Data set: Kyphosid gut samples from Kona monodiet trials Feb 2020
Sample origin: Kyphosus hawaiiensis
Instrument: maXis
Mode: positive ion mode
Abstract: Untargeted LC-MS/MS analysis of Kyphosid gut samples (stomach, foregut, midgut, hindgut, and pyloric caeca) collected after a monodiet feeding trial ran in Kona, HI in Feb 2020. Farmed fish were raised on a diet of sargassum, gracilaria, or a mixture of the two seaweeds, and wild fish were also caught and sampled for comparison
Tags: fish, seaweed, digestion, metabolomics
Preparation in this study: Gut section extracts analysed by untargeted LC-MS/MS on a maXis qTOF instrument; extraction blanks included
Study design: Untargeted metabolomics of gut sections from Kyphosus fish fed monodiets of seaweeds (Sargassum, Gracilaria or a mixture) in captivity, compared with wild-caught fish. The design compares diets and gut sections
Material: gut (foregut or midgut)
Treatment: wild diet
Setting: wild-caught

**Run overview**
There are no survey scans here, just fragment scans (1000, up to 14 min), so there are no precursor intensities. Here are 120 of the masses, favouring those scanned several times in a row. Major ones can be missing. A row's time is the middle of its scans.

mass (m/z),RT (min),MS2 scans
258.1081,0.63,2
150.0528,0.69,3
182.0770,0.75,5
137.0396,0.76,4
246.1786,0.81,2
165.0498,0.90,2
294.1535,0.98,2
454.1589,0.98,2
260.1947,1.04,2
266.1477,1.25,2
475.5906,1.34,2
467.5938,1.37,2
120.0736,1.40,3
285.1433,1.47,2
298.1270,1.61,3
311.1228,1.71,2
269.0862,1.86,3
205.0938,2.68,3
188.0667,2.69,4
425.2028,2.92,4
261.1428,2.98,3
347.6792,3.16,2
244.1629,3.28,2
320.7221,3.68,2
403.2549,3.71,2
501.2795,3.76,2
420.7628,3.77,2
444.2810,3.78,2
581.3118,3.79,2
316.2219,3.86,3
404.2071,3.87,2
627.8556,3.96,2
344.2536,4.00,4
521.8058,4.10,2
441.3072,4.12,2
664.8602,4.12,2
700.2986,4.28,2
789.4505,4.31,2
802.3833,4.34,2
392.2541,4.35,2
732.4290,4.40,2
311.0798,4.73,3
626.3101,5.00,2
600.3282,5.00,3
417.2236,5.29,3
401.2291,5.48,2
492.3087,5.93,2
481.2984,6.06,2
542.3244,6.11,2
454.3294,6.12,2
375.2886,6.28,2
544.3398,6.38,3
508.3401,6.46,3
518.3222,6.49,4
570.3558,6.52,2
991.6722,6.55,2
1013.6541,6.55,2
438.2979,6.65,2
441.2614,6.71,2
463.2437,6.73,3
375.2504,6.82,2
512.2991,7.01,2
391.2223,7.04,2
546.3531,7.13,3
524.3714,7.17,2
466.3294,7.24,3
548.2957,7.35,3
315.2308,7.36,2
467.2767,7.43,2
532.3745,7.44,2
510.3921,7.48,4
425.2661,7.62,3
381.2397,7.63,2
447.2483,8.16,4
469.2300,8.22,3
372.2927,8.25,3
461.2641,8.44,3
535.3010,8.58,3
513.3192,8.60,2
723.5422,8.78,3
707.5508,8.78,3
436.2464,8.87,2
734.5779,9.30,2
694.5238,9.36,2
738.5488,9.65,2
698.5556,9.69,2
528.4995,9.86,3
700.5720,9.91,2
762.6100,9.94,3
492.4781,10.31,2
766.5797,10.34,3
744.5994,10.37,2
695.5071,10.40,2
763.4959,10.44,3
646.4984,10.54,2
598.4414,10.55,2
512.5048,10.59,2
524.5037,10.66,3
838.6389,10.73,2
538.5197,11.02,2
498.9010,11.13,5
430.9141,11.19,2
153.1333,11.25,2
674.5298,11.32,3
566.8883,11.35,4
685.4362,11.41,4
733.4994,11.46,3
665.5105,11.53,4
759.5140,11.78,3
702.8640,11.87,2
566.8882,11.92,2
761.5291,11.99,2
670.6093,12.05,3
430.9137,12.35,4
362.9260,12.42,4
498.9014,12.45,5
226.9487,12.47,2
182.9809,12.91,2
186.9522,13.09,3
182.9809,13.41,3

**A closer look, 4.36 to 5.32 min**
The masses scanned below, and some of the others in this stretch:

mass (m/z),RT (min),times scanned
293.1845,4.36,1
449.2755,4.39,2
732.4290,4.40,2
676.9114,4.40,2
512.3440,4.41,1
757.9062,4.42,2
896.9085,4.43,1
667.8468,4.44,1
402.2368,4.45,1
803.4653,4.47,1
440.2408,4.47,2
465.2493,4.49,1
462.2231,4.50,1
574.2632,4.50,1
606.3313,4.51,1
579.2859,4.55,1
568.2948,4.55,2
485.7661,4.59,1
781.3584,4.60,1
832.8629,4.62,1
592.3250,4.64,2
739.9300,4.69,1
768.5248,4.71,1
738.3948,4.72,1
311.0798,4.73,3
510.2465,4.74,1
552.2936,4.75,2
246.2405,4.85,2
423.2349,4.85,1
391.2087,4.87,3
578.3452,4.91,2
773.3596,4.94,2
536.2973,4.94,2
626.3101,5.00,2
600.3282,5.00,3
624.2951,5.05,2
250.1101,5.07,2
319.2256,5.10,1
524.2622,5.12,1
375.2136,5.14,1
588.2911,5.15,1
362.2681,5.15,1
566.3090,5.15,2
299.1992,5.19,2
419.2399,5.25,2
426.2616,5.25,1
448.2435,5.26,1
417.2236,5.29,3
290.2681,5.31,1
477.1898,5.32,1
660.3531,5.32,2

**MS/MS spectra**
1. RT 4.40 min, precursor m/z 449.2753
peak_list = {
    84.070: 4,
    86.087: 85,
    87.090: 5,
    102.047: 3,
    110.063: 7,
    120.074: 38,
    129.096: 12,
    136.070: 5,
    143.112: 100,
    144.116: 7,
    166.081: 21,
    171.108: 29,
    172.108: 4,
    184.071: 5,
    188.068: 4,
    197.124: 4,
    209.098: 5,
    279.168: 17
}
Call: Tentative composition C23H37N4O5+. A better scan would help confirm this. Much of the strong signal is not assigned to this ion.

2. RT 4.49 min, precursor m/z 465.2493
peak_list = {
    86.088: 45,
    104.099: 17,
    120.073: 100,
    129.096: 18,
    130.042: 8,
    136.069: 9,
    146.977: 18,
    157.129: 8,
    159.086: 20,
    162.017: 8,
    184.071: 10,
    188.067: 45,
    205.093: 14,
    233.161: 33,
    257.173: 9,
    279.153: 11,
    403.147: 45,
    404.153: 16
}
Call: Tentative composition C26H33N4O4+. Much of the strong signal is not assigned to this ion.

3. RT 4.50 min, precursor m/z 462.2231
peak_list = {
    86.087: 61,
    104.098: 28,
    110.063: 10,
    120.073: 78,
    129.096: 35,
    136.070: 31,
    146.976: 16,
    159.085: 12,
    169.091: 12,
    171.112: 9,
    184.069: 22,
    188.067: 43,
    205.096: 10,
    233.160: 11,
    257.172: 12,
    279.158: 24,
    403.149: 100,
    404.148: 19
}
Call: Tentative composition C19H38NNaO8P+. A better scan would help confirm this.

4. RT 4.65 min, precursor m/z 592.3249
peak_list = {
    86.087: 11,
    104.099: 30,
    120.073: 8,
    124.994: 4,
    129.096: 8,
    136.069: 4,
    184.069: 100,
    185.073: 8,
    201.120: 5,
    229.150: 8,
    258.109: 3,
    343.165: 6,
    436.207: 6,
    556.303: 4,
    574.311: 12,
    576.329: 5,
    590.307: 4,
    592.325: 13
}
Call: Tentative composition C28H51NO10P+.

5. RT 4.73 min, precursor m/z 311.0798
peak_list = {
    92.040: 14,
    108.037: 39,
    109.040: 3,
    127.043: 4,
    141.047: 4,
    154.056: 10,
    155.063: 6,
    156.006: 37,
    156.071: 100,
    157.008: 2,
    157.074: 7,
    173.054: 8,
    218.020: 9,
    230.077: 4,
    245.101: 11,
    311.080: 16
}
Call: Likely Sulfadimethoxine, COc1cc(NS(=O)(=O)c2ccc(N)cc2)nc(OC)n1 or a close isomer (C12H14N4O4S, [M+H]+). (p = 0.73).
Peaks: m/z 311.080 C12H15N4O4S+ precursor; m/z 155.063 C7H11N2S+
Chance of each structure for C12H14N4O4S [M+H]+: 0.24 Sulfadimethoxine, COc1cc(NS(=O)(=O)c2ccc(N)cc2)nc(OC)n1; 0.11 Sulfadoxine, COc1ncnc(NS(=O)(=O)c2ccc(N)cc2)c1OC; 0.03 sulphamoprine, COc1cc(OC)nc(NS(=O)(=O)c2ccc(N)cc2)n1; 0.62 not listed

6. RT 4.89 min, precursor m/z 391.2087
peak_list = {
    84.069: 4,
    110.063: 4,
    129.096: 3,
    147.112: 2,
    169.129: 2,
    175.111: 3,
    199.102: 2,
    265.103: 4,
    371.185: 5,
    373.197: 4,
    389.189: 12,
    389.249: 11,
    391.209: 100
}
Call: Tentative composition C20H32NaO6+.

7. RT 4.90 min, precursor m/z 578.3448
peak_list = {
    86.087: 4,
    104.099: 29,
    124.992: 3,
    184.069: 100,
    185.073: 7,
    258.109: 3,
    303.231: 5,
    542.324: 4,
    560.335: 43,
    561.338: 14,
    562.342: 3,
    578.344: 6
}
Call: Tentative composition C28H53NO9P+.

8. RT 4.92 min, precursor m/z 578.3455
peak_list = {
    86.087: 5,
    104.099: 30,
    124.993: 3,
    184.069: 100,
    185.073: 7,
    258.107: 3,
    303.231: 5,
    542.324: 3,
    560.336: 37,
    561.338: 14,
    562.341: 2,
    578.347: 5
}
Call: Tentative composition C28H53NO9P+.

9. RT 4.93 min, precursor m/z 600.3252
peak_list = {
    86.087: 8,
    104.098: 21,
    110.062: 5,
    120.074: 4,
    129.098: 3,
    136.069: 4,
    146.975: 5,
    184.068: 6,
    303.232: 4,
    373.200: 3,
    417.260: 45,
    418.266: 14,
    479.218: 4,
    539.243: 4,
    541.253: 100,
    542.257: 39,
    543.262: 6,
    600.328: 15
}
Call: Likely formula C28H52NO9P ([M+Na]+, ion C28H52NNaO9P+). A better scan would help confirm this. (p = 0.72).
Peaks: m/z 600.328 C28H52NNaO9P+ precursor; m/z 541.253 C25H43NaO9P+ (C3H9N lost); m/z 303.232 C20H31O2+

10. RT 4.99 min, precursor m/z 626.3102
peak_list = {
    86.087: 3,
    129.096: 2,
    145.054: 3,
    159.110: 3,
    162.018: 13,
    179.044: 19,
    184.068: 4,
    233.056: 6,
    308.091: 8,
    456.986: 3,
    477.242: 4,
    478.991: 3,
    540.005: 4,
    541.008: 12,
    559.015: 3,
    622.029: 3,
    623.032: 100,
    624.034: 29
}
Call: Tentative composition C30H48N3O9S+. Much of the strong signal is not assigned to this ion.

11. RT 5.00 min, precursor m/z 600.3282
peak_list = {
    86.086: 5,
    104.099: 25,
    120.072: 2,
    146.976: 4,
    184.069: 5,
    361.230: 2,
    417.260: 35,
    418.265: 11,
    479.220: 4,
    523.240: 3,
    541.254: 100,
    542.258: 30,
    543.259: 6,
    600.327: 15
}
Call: Likely formula C28H52NO9P ([M+Na]+, ion C28H52NNaO9P+). (p = 0.82).
Peaks: m/z 600.327 C28H52NNaO9P+ precursor; m/z 541.254 C25H43NaO9P+ (C3H9N lost)

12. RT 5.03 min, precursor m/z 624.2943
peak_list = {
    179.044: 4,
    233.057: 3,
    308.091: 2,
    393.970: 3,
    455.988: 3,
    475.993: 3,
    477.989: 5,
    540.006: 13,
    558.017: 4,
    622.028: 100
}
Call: Tentative composition C30H46N3O9S+. A better scan would help confirm this. Much of the strong signal is not assigned to this ion.

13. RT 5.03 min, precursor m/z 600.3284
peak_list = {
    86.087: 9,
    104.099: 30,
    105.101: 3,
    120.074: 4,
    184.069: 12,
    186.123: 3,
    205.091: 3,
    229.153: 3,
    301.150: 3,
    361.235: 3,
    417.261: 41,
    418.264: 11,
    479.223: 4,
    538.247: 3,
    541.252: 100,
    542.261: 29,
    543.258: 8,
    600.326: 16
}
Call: Likely formula C28H52NO9P ([M+Na]+, ion C28H52NNaO9P+). (p = 0.81).
Peaks: m/z 600.326 C28H52NNaO9P+ precursor; m/z 542.261 C25H44NaO9P+•; m/z 541.252 C25H43NaO9P+ (C3H9N lost)

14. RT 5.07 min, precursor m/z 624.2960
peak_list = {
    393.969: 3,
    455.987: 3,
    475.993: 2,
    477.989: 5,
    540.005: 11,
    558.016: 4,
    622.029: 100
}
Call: Tentative composition C30H46N3O9S+. A better scan would help confirm this. Much of the strong signal is not assigned to this ion.

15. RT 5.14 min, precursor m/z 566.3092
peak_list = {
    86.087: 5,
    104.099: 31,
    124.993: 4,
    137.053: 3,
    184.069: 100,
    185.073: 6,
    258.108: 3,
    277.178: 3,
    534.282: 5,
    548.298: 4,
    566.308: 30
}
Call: Tentative composition C26H49NO10P+. This ion alone may not settle the call.

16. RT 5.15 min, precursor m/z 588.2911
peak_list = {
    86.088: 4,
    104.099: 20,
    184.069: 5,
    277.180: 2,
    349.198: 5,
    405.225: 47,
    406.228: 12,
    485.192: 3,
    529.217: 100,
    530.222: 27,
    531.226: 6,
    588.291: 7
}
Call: Likely formula C26H48NO10P ([M+Na]+, ion C26H48NNaO10P+). (p = 0.91).
Peaks: m/z 588.291 C26H48NNaO10P+ precursor; m/z 529.217 C23H39NaO10P+ (C3H9N lost); m/z 349.198 C18H30NaO5+
Chance of each structure for C26H48NO10P [M+Na]+: 0.19 CCCCCC(O)C=CC1C(O)CC(O)C1CC=CCC(=O)OC(CO)COP(=O)([O-])OCC[N+](C)(C)C (in silico); 0.81 not listed

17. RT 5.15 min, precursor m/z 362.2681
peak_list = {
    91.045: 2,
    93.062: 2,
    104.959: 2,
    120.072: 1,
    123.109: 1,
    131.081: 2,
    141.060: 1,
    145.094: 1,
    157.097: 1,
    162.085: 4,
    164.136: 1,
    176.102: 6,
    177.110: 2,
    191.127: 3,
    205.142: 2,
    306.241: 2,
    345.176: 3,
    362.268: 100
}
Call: Small ions: 131.081 C5H11N2O2+. No confident formula. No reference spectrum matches.

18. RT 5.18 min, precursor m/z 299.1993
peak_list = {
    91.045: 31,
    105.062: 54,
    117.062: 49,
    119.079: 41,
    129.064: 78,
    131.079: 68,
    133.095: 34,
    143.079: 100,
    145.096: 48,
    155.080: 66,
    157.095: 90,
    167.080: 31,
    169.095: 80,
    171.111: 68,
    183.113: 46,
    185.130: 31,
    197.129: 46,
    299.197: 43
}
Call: No confident formula. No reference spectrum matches.

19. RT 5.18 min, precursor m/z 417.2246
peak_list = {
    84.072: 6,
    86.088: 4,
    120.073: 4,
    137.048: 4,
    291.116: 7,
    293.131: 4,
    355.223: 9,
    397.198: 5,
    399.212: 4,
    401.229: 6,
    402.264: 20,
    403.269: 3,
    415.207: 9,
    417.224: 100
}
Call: Tentative composition C22H34NaO6+.

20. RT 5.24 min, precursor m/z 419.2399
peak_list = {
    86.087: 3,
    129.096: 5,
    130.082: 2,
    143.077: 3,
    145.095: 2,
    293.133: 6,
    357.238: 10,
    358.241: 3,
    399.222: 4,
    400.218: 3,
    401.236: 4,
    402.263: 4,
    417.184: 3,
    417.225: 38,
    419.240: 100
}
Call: Tentative composition C22H36NaO6+. A better scan would help confirm this.

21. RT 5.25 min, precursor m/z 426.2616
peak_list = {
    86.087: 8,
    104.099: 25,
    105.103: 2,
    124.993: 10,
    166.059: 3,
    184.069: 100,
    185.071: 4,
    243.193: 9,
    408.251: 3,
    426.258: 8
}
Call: Tentative composition C19H41NO7P+.

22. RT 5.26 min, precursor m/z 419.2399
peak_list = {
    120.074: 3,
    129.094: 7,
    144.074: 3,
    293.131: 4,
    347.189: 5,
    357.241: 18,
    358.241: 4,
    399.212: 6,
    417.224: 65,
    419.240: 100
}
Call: Tentative composition C22H36NaO6+. A better scan would help confirm this.

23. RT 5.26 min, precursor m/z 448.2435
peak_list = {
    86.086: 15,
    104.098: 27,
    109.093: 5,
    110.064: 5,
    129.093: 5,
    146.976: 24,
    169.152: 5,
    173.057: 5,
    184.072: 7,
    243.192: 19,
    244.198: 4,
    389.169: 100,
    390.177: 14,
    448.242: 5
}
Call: Probably LPC 11:0, C19H40NO7P, as [M+Na]+. (p = 0.71).
Peaks: m/z 448.242 C19H40NNaO7P+ precursor; m/z 389.169 C16H31NaO7P+ (C3H9N lost)

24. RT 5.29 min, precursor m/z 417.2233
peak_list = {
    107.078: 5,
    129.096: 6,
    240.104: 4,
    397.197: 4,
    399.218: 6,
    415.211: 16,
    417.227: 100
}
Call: Tentative composition C22H34NaO6+. A better scan would help confirm this.

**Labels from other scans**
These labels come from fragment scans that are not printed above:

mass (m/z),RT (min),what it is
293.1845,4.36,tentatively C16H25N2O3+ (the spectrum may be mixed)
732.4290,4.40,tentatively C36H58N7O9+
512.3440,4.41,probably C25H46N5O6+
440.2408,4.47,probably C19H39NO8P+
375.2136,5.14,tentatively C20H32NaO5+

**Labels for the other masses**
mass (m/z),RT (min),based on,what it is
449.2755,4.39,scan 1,tentatively C23H37N4O5+ (the spectrum may be mixed)
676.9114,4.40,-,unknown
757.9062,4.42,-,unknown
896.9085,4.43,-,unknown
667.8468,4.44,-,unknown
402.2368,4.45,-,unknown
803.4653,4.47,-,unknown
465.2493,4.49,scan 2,tentatively C26H33N4O4+ (the spectrum may be mixed)
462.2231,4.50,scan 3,tentatively C19H38NNaO8P+
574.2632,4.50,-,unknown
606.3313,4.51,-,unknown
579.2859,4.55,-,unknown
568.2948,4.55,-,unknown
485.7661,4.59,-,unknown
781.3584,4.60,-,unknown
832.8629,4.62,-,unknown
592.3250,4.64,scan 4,tentatively C28H51NO10P+
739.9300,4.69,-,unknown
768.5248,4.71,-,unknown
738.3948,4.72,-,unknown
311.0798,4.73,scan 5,"likely Sulfadimethoxine or an isomer, C12H14N4O4S [M+H]+, often an added standard"
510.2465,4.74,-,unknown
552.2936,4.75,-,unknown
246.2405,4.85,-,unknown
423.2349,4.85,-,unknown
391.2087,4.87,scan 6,tentatively C20H32NaO6+
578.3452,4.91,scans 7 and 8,tentatively C28H53NO9P+
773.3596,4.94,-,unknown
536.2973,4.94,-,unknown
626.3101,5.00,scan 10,tentatively C30H48N3O9S+ (the spectrum may be mixed)
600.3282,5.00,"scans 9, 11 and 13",probably C28H52NO9P [M+Na]+
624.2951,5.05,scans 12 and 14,tentatively C30H46N3O9S+ (the spectrum may be mixed)
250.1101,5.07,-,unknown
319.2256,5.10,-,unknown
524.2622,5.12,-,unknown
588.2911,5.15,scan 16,probably C26H48NO10P [M+Na]+
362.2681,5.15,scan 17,unknown
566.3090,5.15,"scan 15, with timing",probably [M+H]+ of the molecule that gives 588.2911 (C26H48NO10P)
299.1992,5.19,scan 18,unknown
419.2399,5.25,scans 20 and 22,tentatively C22H36NaO6+
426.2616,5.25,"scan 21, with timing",probably [M+H]+ of the molecule that gives 448.2435 (likely LPC 11:0)
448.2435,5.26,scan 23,"likely LPC 11:0, C19H40NO7P [M+Na]+"
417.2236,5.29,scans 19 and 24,tentatively C22H34NaO6+
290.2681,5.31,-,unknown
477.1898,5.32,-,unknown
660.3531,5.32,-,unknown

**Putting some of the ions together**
- At 5.15 min, 2 masses probably come from one molecule, C26H48NO10P: 588.2911 [M+Na]+ and 566.3090 [M+H]+.
- At 5.26 min, 2 masses probably come from one molecule, likely LPC 11:0 (C19H40NO7P): 448.2435 [M+Na]+ and 426.2616 [M+H]+.